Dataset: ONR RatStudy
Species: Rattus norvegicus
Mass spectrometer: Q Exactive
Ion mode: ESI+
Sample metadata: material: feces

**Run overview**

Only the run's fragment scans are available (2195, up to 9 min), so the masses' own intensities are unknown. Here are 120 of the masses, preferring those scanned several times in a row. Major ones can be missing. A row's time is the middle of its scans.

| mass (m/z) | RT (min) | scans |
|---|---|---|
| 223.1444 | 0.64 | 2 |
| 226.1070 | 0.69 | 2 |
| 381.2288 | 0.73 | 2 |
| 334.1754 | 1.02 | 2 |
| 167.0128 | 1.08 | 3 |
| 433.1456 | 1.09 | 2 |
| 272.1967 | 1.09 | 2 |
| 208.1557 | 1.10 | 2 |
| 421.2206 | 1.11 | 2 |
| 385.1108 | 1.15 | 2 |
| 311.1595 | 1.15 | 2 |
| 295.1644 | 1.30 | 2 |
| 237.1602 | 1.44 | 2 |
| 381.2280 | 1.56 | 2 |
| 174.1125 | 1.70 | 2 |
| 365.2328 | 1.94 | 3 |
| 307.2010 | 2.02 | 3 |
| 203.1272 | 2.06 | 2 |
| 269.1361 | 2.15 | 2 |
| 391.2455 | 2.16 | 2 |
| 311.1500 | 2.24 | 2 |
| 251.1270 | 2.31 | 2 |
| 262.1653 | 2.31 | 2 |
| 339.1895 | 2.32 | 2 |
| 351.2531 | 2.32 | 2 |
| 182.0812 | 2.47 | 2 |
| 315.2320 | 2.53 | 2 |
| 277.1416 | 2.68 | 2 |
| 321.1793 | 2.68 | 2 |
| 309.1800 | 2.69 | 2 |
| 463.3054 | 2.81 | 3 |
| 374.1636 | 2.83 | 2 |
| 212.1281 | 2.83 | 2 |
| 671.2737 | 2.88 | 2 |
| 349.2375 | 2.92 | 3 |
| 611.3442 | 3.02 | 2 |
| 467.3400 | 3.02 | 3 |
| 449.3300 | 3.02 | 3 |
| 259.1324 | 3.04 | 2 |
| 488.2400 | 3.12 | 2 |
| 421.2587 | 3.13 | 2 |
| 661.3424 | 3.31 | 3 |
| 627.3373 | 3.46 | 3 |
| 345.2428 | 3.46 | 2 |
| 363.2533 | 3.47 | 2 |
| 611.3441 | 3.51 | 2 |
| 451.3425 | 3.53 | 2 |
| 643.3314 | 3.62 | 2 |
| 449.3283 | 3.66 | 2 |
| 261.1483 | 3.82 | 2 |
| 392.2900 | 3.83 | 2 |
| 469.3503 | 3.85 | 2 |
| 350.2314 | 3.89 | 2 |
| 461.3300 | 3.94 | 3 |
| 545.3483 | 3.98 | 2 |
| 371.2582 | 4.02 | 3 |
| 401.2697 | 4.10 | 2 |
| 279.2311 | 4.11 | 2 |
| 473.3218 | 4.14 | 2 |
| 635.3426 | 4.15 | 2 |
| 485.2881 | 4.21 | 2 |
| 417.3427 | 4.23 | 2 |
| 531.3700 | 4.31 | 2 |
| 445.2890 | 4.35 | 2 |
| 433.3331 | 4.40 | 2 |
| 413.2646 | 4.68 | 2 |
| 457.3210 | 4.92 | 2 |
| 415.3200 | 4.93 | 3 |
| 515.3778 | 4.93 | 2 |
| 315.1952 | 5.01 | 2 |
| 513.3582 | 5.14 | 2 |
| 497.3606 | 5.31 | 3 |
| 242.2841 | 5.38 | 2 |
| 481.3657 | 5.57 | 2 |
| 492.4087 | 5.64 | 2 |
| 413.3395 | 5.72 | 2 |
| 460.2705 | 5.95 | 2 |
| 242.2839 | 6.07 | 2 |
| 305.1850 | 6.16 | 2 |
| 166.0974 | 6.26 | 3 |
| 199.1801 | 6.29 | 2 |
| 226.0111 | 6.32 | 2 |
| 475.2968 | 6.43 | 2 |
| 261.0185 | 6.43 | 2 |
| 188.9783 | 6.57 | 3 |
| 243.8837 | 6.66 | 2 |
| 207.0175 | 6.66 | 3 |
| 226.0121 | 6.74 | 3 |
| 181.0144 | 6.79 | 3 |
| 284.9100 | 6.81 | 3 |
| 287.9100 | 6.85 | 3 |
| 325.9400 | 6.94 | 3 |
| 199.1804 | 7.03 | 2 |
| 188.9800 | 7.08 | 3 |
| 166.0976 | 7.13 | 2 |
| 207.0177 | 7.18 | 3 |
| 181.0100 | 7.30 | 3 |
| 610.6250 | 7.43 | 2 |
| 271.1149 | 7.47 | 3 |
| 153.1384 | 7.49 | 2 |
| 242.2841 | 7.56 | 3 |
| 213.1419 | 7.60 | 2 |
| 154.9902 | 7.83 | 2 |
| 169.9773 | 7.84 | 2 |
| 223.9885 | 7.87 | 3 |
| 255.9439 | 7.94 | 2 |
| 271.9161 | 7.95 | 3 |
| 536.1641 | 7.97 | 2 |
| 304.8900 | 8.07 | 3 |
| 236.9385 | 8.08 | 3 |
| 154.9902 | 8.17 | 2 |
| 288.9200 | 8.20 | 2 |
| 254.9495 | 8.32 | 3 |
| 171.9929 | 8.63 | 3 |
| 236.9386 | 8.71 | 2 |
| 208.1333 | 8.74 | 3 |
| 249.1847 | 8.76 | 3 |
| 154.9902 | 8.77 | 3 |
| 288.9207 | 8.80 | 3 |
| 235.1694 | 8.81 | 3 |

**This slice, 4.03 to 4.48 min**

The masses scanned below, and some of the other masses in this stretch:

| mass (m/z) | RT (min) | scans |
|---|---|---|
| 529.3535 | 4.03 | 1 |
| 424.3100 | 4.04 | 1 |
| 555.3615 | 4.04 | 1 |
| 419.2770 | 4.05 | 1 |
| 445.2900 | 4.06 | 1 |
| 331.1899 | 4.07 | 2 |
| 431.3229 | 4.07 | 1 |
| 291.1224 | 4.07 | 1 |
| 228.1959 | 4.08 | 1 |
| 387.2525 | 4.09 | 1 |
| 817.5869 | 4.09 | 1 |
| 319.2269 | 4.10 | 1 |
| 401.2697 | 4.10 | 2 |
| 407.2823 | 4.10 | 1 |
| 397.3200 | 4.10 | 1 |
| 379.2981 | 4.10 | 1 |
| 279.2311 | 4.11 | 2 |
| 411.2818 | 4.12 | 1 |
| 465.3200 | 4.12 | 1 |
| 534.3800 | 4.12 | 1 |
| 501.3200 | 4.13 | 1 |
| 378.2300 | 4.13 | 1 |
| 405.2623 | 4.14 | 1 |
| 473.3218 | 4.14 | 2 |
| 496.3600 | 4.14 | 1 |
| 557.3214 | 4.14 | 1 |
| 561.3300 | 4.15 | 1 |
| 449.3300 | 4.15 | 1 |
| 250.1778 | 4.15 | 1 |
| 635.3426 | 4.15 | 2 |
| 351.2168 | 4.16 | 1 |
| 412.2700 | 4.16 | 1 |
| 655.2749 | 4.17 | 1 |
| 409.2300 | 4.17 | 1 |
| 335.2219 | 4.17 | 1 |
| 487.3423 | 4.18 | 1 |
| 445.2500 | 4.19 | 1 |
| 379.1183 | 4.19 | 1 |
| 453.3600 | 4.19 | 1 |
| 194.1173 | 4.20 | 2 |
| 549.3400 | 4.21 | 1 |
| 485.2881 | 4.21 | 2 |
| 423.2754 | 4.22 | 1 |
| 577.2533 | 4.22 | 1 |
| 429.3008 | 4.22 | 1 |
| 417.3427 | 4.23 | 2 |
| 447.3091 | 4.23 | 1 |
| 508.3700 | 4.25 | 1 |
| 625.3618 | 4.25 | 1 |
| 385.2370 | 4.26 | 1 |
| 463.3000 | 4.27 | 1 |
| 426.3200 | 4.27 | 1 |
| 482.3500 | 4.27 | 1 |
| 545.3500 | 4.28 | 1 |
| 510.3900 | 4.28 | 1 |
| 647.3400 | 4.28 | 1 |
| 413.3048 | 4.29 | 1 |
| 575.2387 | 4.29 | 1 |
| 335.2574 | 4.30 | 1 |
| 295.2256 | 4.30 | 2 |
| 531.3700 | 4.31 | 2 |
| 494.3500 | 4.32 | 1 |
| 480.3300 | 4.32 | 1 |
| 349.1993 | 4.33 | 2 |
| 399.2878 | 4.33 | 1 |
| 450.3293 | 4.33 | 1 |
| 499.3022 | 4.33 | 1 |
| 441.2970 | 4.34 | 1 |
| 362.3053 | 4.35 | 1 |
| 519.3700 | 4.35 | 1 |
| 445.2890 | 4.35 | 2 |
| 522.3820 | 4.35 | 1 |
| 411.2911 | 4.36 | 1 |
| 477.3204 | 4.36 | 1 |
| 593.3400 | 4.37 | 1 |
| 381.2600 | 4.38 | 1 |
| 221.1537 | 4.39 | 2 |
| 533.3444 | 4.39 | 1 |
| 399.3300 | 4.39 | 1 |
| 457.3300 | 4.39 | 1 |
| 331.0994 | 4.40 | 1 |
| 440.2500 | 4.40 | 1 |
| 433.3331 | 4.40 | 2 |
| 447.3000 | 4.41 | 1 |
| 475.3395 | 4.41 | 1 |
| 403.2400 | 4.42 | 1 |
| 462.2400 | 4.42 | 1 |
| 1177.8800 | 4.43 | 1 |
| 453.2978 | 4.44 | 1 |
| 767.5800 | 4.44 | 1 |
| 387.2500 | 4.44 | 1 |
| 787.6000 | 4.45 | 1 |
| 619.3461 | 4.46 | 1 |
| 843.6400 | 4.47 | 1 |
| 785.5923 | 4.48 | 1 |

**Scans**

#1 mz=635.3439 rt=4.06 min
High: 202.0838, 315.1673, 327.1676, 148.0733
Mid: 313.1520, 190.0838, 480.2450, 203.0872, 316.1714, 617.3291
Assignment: Ion formula probably C33H48N4NaO7+.
Peak formulas, by exact mass:
- 617.3291: C33H46N4NaO6+ loss of H2O
- 480.2450: C25H35N3NaO5+ loss of C8H13NO2
- 202.0838: C10H13NNaO2+
- 190.0838: C9H13NNaO2+
- 148.0733: C7H11NNaO+

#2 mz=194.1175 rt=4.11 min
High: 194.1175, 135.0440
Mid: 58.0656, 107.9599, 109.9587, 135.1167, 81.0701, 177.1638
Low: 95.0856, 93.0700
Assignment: Ion C11H16NO2+, likely [M+H]+ of C11H15NO2; structure open.
Peak formulas, by exact mass:
- 194.1175: precursor
- 135.1167: C10H15+ loss of CHNO2
- 135.0440: C8H7O2+ loss of C3H9N
- 95.0856: C7H11+ loss of C4H5NO2
- 93.0700: C7H9+ loss of C4H7NO2
- 81.0701: C6H9+ loss of C5H7NO2
- 58.0656: C3H8N+ loss of C8H8O2

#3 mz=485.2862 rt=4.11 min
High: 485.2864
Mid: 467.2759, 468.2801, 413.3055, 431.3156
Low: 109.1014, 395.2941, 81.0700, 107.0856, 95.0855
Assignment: Ion C27H42NaO6+, likely [M+Na]+ of C27H42O6; structure open. A better scan would help confirm this.
Peak formulas, by exact mass:
- 485.2864: precursor
- 467.2759: C27H40NaO5+ loss of H2O
- 109.1014: C8H13+
- 107.0856: C8H11+
- 95.0855: C7H11+
- 81.0700: C6H9+

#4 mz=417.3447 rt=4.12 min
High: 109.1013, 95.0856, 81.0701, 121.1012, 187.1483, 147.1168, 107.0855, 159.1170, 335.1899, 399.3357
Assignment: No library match. Ranked ion formulas (unconfirmed): C26H45N2O2+, score 0.63. The first would be C26H44N2O2 as [M+H]+. Assuming C26H45N2O2+: peaks explained: 399.3357 C26H43N2O+, 187.1483 C14H19+, 159.1170 C12H15+, 147.1168 C11H15+, 109.1013 C8H13+, 107.0855 C8H11+, 95.0856 C7H11+, 81.0701 C6H9+. Losses from the precursor: H2O to 399.3357.

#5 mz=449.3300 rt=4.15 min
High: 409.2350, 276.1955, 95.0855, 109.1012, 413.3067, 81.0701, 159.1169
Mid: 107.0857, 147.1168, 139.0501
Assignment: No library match. No formula scored well. Fragments with one fitting formula: 159.1169 C12H15+, 147.1168 C11H15+, 109.1012 C8H13+, 107.0857 C8H11+, 95.0855 C7H11+, 81.0701 C6H9+.

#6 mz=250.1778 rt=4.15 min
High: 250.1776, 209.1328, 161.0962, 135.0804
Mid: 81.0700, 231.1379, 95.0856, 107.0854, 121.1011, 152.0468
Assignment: The ion is C13H25NNaO2+. This ion alone may not settle the call.
Peak formulas, by exact mass:
- 250.1776: precursor
- 135.0804: C9H11O+
- 107.0854: C8H11+
- 95.0856: C7H11+ loss of C6H14NNaO2
- 81.0700: C6H9+ loss of C7H16NNaO2

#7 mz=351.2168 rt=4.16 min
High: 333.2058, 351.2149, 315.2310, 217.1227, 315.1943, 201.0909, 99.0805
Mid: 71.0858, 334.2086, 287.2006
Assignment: Tentatively 15-dehydro-prostaglandin I2, CCCCCC(=O)C=CC1C(O)CC2OC(=CCCCC(=O)O)CC21 (C20H30O5, [M+H]+).
Peak formulas, by exact mass:
- 351.2149: precursor
- 333.2058: C20H29O4+ loss of H2O
- 315.1943: C20H27O3+ loss of 2 H2O
- 287.2006: C19H27O2+ loss of CH2O2 + H2O
- 217.1227: C14H17O2+ loss of C6H14O3
- 99.0805: C6H11O+
- 71.0858: C5H11+
Ranked candidates for C20H30O5 [M+H]+:
- 15-dehydro-prostaglandin I2, CCCCCC(=O)C=CC1C(O)CC2OC(=CCCCC(=O)O)CC21, p=0.62
- 1-(5-oxooxolan-2-yl)hexadec-8-ene-4,7,11-trione, CCCCCC(=O)CC=CC(=O)CCC(=O)CCCC1CCC(=O)O1, p=0.06
- CC1C2=CC(=O)OC2(O)CC2C1C(O)CC1C(C)(CO)CCCC21C, p=0.06
- not listed, p=0.26

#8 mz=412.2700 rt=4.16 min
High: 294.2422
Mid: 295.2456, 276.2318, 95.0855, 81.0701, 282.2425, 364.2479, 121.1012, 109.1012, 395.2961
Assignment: The ion is C22H38NO6+.
Peak formulas, by exact mass:
- 364.2479: C21H34NO4+ loss of CH4O2
- 294.2422: C18H32NO2+ loss of C4H6O4
- 282.2425: C17H32NO2+ loss of C5H6O4
- 276.2318: C18H30NO+ loss of C4H8O5
- 109.1012: C8H13+
- 95.0855: C7H11+
- 81.0701: C6H9+

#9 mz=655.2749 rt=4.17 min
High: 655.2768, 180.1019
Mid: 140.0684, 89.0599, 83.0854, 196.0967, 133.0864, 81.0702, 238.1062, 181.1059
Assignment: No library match. No formula scored well. Fragments with one fitting formula: 133.0864 C6H13O3+, 89.0599 C4H9O2+, 83.0854 C6H11+, 81.0702 C6H9+. Commonly read as 133.0864 (polyethylene glycol unit), 89.0599 (polyethylene glycol unit), though other structures fit.

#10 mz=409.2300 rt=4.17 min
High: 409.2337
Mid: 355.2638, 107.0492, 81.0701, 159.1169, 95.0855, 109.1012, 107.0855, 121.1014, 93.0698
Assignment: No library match. No formula scored well. Fragments with one fitting formula: 159.1169 C12H15+, 109.1012 C8H13+, 107.0855 C8H11+, 95.0855 C7H11+, 93.0698 C7H9+, 81.0701 C6H9+.

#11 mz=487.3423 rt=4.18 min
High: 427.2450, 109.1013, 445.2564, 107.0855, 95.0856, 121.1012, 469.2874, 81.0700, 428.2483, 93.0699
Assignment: The ion is C30H47O5+.
Peak formulas, by exact mass:
- 109.1013: C8H13+
- 107.0855: C8H11+
- 95.0856: C7H11+
- 93.0699: C7H9+
- 81.0700: C6H9+

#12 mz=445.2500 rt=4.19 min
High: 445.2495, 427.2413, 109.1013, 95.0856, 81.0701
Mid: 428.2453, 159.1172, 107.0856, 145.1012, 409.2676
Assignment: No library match. Ranked ion formulas (unconfirmed): C26H38O4P+, score 0.26; C33H33O+, score 0.19. Losses from the precursor: H2O to 427.2413. Fragments with one fitting formula: 159.1172 C12H15+, 145.1012 C11H13+, 109.1013 C8H13+, 107.0856 C8H11+, 95.0856 C7H11+, 81.0701 C6H9+.

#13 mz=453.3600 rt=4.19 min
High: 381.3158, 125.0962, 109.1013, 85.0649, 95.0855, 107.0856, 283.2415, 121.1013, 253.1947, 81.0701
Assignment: Tentatively 5beta-Bufol, CC(CCCC(C)(O)CO)C1CCC2C3C(O)CC4CC(O)CCC4(C)C3CC(O)C12C or a related isomer (C27H48O5, [M+H]+).
Peak formulas, by exact mass:
- 381.3158: C27H41O+
- 125.0962: C8H13O+
- 109.1013: C8H13+
- 107.0856: C8H11+
- 95.0855: C7H11+
- 85.0649: C5H9O+
- 81.0701: C6H9+

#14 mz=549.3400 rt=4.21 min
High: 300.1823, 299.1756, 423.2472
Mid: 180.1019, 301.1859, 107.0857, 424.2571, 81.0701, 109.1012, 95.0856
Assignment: Ion formula probably C31H49O8+. A better scan would help confirm this.

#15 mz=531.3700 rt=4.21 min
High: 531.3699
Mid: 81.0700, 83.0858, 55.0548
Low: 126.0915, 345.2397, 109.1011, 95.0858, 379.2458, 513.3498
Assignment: Ion formula probably C32H51O6+. A better scan would help confirm this.
Peak formulas, by exact mass:
- 531.3699: precursor
- 379.2458: C22H35O5+ loss of C10H16O
- 109.1011: C8H13+
- 95.0858: C7H11+
- 83.0858: C6H11+
- 81.0700: C6H9+
- 55.0548: C4H7+

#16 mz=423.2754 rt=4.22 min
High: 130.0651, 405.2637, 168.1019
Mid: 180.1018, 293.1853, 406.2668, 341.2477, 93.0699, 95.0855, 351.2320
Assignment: Ion formula probably C24H39O6+. This ion alone may not settle the call. Much of the strong signal is not assigned to this ion.

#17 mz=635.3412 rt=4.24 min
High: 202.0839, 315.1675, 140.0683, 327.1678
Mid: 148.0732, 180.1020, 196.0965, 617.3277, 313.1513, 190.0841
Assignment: Ion formula probably C33H48N4NaO7+.
Peak formulas, by exact mass:
- 617.3277: C33H46N4NaO6+ loss of H2O
- 202.0839: C10H13NNaO2+
- 196.0965: C10H14NO3+
- 190.0841: C9H13NNaO2+
- 180.1020: C10H14NO2+
- 148.0732: C7H11NNaO+
- 140.0683: C5H11NNaO2+

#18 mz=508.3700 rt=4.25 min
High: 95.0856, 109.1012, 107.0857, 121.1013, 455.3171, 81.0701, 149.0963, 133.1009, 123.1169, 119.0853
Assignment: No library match. No formula scored well. Fragments with one fitting formula: 133.1009 C10H13+, 123.1169 C9H15+, 119.0853 C9H11+, 109.1012 C8H13+, 107.0857 C8H11+, 95.0856 C7H11+, 81.0701 C6H9+.

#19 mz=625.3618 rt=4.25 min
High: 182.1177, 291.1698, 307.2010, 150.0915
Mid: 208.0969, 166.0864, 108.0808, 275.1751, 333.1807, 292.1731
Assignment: Ion formula probably C34H49N4O7+.
Peak formulas, by exact mass:
- 333.1807: C18H25N2O4+
- 307.2010: C17H27N2O3+
- 291.1698: C16H23N2O3+
- 275.1751: C16H23N2O2+
- 208.0969: C11H14NO3+
- 182.1177: C10H16NO2+
- 166.0864: C9H12NO2+
- 150.0915: C9H12NO+
- 108.0808: C7H10N+

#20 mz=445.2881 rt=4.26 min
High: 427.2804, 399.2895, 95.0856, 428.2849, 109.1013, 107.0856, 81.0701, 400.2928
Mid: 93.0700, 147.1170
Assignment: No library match. No formula scored well. Fragments with one fitting formula: 147.1170 C11H15+, 109.1013 C8H13+, 107.0856 C8H11+, 95.0856 C7H11+, 93.0700 C7H9+, 81.0701 C6H9+.

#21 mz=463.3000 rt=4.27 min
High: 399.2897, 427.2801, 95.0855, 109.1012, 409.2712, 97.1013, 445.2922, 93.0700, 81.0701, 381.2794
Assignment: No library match. No formula scored well. Losses from the precursor: 2 H2O to 427.2801. Fragments with one fitting formula: 109.1012 C8H13+, 97.1013 C7H13+, 95.0855 C7H11+, 93.0700 C7H9+, 81.0701 C6H9+.

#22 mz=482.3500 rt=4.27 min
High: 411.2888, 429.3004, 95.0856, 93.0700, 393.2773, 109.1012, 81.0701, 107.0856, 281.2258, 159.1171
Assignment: Ion C27H48NO6+, likely [M+NH4]+ of C27H44O6; structure open. Likely class: Steroids and steroid derivatives. A better scan would help confirm this.
Peak formulas, by exact mass:
- 429.3004: C27H41O4+ loss of 2 H2O + NH3
- 411.2888: C27H39O3+
- 393.2773: C27H37O2+
- 159.1171: C12H15+
- 109.1012: C8H13+
- 107.0856: C8H11+
- 95.0856: C7H11+
- 93.0700: C7H9+
- 81.0701: C6H9+
Ranked candidates for C27H44O6 [M+NH4]+:
- CC(CC=CC(CO)C(=O)O)C1CCC2C3C(O)CC4CC(O)CCC4(C)C3CC(O)C12C, p=0.19
- CC(=CCCC(C)C1CCC2C3C(O)CC4CC(O)CC(O)C4(C)C3CC(O)C12C)C(=O)O, p=0.03
- not listed, p=0.78

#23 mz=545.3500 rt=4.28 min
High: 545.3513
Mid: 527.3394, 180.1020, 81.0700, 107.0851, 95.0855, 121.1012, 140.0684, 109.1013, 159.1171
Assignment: Ion formula probably C32H49O7+. A better scan would help confirm this.
Peak formulas, by exact mass:
- 545.3513: precursor
- 527.3394: C32H47O6+ loss of H2O
- 159.1171: C12H15+
- 109.1013: C8H13+
- 107.0851: C8H11+
- 95.0855: C7H11+
- 81.0700: C6H9+

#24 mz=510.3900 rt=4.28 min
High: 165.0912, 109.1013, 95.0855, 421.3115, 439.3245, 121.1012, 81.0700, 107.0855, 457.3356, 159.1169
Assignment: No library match. Ranked ion formulas (unconfirmed): C28H52N3O5+, score 0.22; C26H57NO6P+, score 0.18. Fragments with one fitting formula: 159.1169 C12H15+, 109.1013 C8H13+, 107.0855 C8H11+, 95.0855 C7H11+, 81.0700 C6H9+.

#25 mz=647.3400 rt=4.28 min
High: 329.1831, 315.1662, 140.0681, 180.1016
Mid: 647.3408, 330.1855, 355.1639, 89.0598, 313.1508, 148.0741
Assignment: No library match. No formula scored well. Fragments with one fitting formula: 89.0598 C4H9O2+.

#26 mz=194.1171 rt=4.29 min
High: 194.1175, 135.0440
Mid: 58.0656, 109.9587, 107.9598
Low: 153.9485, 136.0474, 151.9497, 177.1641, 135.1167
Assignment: Ion C11H16NO2+, likely [M+H]+ of C11H15NO2; structure open.
Peak formulas, by exact mass:
- 194.1175: precursor
- 135.1167: C10H15+ loss of CHNO2
- 135.0440: C8H7O2+ loss of C3H9N
- 58.0656: C3H8N+ loss of C8H8O2

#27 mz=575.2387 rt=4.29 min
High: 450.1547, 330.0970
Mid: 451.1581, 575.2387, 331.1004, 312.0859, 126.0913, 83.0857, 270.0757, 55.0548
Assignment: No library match. No formula scored well. Fragments with one fitting formula: 83.0857 C6H11+, 55.0548 C4H7+.

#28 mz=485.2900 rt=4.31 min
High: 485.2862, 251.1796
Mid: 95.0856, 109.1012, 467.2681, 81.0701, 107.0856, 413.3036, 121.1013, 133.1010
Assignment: Ion formula probably C29H41O6+.
Peak formulas, by exact mass:
- 485.2862: precursor
- 413.3036: C27H41O3+ loss of C2O3
- 251.1796: C19H23+
- 133.1010: C10H13+
- 109.1012: C8H13+
- 107.0856: C8H11+
- 95.0856: C7H11+
- 81.0701: C6H9+

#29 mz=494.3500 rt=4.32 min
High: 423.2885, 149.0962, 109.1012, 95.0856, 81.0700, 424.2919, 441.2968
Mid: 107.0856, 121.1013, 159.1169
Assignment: Ion formula probably C28H48NO6+.
Peak formulas, by exact mass:
- 441.2968: C28H41O4+ loss of 2 H2O + NH3
- 423.2885: C28H39O3+
- 159.1169: C12H15+
- 149.0962: C10H13O+
- 109.1012: C8H13+
- 107.0856: C8H11+
- 95.0856: C7H11+
- 81.0700: C6H9+

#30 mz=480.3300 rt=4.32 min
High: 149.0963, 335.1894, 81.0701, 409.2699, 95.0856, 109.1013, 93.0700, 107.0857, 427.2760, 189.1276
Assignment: Ion C27H46NO6+, likely [M+NH4]+ of C27H42O6; structure open. A better scan would help confirm this.
Peak formulas, by exact mass:
- 189.1276: C13H17O+
- 149.0963: C10H13O+
- 109.1013: C8H13+
- 107.0857: C8H11+
- 95.0856: C7H11+
- 93.0700: C7H9+
- 81.0701: C6H9+

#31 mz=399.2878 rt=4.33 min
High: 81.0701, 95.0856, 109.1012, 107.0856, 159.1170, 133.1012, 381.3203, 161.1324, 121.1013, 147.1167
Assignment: The ion is C26H39O3+.
Peak formulas, by exact mass:
- 161.1324: C12H17+
- 159.1170: C12H15+
- 147.1167: C11H15+
- 133.1012: C10H13+
- 109.1012: C8H13+
- 107.0856: C8H11+
- 95.0856: C7H11+
- 81.0701: C6H9+

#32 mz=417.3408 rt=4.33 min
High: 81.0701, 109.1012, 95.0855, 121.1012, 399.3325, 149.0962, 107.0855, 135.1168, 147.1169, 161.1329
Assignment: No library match. Ranked ion formulas (unconfirmed): C24H49O3S+, score 0.19. Losses from the precursor: H2O to 399.3325. Fragments with one fitting formula: 161.1329 C12H17+, 147.1169 C11H15+, 135.1168 C10H15+, 109.1012 C8H13+, 107.0855 C8H11+, 95.0855 C7H11+, 81.0701 C6H9+.

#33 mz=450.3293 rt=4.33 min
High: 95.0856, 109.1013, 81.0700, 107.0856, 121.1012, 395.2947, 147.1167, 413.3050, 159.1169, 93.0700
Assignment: The ion is C27H45O5+. The selected precursor is its M+1 isotope peak.

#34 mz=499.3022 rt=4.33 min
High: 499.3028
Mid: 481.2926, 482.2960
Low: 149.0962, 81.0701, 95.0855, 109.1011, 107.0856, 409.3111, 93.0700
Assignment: Ion C28H44NaO6+, likely [M+Na]+ of C28H44O6; structure open.
Peak formulas, by exact mass:
- 499.3028: precursor
- 481.2926: C28H42NaO5+ loss of H2O
- 149.0962: C10H13O+
- 109.1011: C8H13+
- 107.0856: C8H11+
- 95.0855: C7H11+
- 93.0700: C7H9+
- 81.0701: C6H9+

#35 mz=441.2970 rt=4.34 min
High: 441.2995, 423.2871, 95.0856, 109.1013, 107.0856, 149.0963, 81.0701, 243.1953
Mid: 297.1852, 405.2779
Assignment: The ion is C28H41O4+.
Peak formulas, by exact mass:
- 441.2995: precursor
- 423.2871: C28H39O3+ loss of H2O
- 405.2779: C28H37O2+ loss of 2 H2O
- 297.1852: C20H25O2+ loss of C8H16O2
- 243.1953: C14H27O3+ loss of C14H14O
- 149.0963: C10H13O+
- 109.1013: C8H13+
- 107.0856: C8H11+
- 95.0856: C7H11+
- 81.0701: C6H9+

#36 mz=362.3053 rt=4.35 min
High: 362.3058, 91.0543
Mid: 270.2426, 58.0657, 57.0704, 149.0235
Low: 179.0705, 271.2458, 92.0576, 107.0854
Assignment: [M]+ of C23H40NO2; probably C[N+](C)(CCCCCCCCCCCCCC(=O)O)Cc1ccccc1 or a near isomer.
Peak formulas, by exact mass:
- 362.3058: precursor
- 270.2426: C16H32NO2+ loss of C7H8
- 107.0854: C8H11+
- 91.0543: C7H7+
- 58.0657: C3H8N+
- 57.0704: C4H9+

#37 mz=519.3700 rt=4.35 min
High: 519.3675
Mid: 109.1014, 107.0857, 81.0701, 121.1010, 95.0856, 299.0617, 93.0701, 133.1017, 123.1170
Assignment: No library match. No formula scored well. Fragments with one fitting formula: 133.1017 C10H13+, 123.1170 C9H15+, 109.1014 C8H13+, 107.0857 C8H11+, 95.0856 C7H11+, 93.0701 C7H9+, 81.0701 C6H9+.

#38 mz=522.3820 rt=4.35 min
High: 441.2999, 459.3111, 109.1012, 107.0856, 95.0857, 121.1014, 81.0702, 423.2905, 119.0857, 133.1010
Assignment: Ion formula probably C30H52NO6+. A better scan would help confirm this.
Peak formulas, by exact mass:
- 459.3111: C28H43O5+
- 441.2999: C28H41O4+
- 423.2905: C28H39O3+
- 133.1010: C10H13+
- 119.0857: C9H11+
- 109.1012: C8H13+
- 107.0856: C8H11+
- 95.0857: C7H11+
- 81.0702: C6H9+

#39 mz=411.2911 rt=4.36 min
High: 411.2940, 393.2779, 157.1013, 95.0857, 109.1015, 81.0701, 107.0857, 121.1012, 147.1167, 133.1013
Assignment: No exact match. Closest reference: enoxolone, CC1(C(=O)O)CCC2(C)CCC3(C)C(=CC(=O)C4C5(C)CCC(O)C(C)(C)C5CCC43C)C2C1 ([M+H-H2O]+ 453.3363), shifted by -42.0470 (-C3H6). (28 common, 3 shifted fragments) Ion formula C27H39O3+. The scaffold is a hypothesis.
Peak formulas, by exact mass:
- 411.2940: precursor
- 393.2779: C27H37O2+ loss of H2O
- 157.1013: C12H13+
- 147.1167: C11H15+
- 133.1013: C10H13+
- 109.1015: C8H13+
- 107.0857: C8H11+
- 95.0857: C7H11+
- 81.0701: C6H9+

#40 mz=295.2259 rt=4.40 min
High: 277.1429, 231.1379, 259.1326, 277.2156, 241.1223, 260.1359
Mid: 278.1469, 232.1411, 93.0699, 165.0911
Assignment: The ion is C18H31O3+. A better scan would help confirm this. Much of the strong signal is not assigned to this ion.

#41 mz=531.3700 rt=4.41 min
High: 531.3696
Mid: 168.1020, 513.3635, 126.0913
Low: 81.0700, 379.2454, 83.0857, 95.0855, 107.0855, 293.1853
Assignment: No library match. No formula scored well. Fragments with one fitting formula: 107.0855 C8H11+, 95.0855 C7H11+, 83.0857 C6H11+, 81.0700 C6H9+.

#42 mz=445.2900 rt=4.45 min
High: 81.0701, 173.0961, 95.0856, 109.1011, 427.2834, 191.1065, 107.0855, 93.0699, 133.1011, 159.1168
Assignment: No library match. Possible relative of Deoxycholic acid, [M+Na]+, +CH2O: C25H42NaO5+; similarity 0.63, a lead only. Ranked ion formulas (unconfirmed): C22H41N2O7+, score 0.66; C25H42NaO5+, score 0.16. The first would be C22H40N2O7 as [M+H]+. Assuming C22H41N2O7+: assigned product ions: 427.2834 C22H39N2O6+, 191.1065 C12H15O2+, 173.0961 C12H13O+, 159.1168 C12H15+, 133.1011 C10H13+, 109.1011 C8H13+, 107.0855 C8H11+, 95.0856 C7H11+, 93.0699 C7H9+, 81.0701 C6H9+.

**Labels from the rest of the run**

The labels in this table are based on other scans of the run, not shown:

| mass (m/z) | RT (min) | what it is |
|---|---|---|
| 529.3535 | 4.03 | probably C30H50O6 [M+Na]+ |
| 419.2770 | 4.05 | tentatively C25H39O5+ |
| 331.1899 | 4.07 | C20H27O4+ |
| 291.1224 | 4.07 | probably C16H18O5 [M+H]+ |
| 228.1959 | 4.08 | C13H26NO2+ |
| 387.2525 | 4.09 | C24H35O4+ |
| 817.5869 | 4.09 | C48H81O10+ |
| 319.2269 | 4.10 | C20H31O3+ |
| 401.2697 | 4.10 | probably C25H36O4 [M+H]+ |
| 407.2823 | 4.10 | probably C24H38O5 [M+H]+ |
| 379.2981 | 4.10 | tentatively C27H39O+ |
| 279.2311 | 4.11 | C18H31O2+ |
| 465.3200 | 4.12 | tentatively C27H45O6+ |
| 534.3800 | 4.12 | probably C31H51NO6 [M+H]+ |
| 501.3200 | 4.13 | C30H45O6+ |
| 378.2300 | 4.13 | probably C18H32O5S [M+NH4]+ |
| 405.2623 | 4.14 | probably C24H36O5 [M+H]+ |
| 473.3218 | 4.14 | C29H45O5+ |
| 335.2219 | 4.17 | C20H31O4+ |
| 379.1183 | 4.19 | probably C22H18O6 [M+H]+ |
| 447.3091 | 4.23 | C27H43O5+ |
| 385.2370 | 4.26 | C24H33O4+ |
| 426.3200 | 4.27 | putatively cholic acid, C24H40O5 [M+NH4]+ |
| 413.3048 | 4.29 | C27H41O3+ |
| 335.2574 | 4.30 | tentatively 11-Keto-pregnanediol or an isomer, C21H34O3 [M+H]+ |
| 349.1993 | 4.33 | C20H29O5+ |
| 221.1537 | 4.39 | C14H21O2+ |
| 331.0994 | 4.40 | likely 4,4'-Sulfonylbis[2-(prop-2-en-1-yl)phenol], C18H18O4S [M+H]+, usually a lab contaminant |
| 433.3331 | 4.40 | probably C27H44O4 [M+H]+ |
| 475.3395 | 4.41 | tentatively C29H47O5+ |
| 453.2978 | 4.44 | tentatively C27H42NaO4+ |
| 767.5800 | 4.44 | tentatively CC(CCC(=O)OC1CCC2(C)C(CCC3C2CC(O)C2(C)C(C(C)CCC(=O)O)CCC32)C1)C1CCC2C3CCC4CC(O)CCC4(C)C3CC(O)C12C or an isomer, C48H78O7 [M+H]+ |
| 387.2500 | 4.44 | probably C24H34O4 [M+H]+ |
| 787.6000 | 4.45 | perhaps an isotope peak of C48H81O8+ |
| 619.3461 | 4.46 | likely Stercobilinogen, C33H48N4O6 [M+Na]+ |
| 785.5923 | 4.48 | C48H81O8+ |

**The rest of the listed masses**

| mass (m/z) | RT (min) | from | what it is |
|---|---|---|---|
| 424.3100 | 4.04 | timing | probably [M+NH4]+ of the molecule that gives 407.2823 (C24H38O5) |
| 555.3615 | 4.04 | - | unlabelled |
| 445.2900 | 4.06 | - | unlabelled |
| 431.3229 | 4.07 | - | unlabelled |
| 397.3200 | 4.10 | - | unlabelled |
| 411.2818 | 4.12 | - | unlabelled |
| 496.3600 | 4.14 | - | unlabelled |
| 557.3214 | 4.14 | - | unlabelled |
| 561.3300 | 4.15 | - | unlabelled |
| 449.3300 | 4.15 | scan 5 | unlabelled |
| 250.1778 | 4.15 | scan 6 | probably C13H25NNaO2+ |
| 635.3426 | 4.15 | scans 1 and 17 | tentatively C33H48N4NaO7+ |
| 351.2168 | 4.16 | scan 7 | tentatively 15-dehydro-prostaglandin I2, C20H30O5 [M+H]+ |
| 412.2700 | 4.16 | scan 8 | C22H38NO6+ |
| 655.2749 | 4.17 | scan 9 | unlabelled |
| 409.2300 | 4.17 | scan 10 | unlabelled |
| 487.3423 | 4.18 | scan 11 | C30H47O5+ |
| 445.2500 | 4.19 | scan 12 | unlabelled |
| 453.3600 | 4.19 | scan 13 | tentatively 5beta-Bufol or an isomer, C27H48O5 [M+H]+ |
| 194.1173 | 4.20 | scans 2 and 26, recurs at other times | probably C11H15NO2 [M+H]+ (perhaps background, or a peak's tail) |
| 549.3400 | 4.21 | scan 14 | tentatively C31H49O8+ |
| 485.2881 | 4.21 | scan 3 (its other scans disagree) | probably C27H42O6 [M+Na]+ |
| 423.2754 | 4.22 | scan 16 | tentatively C24H39O6+ (the spectrum may be mixed) |
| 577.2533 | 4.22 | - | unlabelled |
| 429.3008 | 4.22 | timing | probably [M+H-2H2O]+ of the molecule that gives 482.3500 (C27H44O6) |
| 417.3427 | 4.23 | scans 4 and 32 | unlabelled |
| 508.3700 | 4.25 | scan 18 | unlabelled |
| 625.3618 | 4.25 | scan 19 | tentatively C34H49N4O7+ |
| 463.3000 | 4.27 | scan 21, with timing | probably [M+H]+ of the molecule that gives 480.3300 (C27H42O6) |
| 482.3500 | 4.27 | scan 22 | probably C27H44O6 [M+NH4]+ |
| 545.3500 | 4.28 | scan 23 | tentatively C32H49O7+ |
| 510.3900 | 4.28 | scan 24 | unlabelled |
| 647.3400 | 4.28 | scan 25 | unlabelled |
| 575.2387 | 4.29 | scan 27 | unlabelled |
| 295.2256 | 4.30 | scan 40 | probably C18H31O3+ (the spectrum may be mixed) |
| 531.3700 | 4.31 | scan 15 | tentatively C32H51O6+ |
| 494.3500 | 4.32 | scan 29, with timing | probably [M+NH4]+ of the molecule that gives 499.3022 (C28H44O6) |
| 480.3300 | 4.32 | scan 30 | probably C27H42O6 [M+NH4]+ |
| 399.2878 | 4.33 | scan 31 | C26H39O3+ |
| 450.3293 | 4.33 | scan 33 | perhaps an isotope peak of C27H45O5+ |
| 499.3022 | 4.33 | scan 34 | probably C28H44O6 [M+Na]+ |
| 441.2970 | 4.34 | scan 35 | C28H41O4+ |
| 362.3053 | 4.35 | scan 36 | likely C[N+](C)(CCCCCCCCCCCCCC(=O)O)Cc1ccccc1 or an isomer, C23H40NO2 [M]+ |
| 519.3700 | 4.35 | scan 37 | unlabelled |
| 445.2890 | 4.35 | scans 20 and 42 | unlabelled |
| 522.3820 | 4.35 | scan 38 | tentatively C30H52NO6+ |
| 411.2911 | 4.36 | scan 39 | C27H39O3+ |
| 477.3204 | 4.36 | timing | probably [M+H]+ of the molecule that gives 499.3022 (C28H44O6) |
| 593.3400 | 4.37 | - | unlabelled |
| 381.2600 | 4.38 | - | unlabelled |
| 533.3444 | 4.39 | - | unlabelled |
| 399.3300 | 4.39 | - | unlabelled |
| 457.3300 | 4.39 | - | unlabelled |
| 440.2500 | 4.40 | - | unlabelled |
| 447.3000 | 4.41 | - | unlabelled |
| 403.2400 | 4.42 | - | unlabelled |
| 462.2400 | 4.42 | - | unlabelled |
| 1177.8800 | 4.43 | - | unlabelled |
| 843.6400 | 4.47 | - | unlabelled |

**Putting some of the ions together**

- At 4.10 min, 2 masses probably come from one molecule, C24H38O5: 407.2823 [M+H]+ and 424.3100 [M+NH4]+.
- At 4.27 min, 2 masses probably come from one molecule, C27H44O6: 482.3500 [M+NH4]+ and 429.3008 [M+H-2H2O]+.
- At 4.32 min, 2 masses probably come from one molecule, C27H42O6: 480.3300 [M+NH4]+ and 463.3000 [M+H]+.
- At 4.33 min, 3 masses probably come from one molecule, C28H44O6: 499.3022 [M+Na]+, 477.3204 [M+H]+ and 494.3500 [M+NH4]+.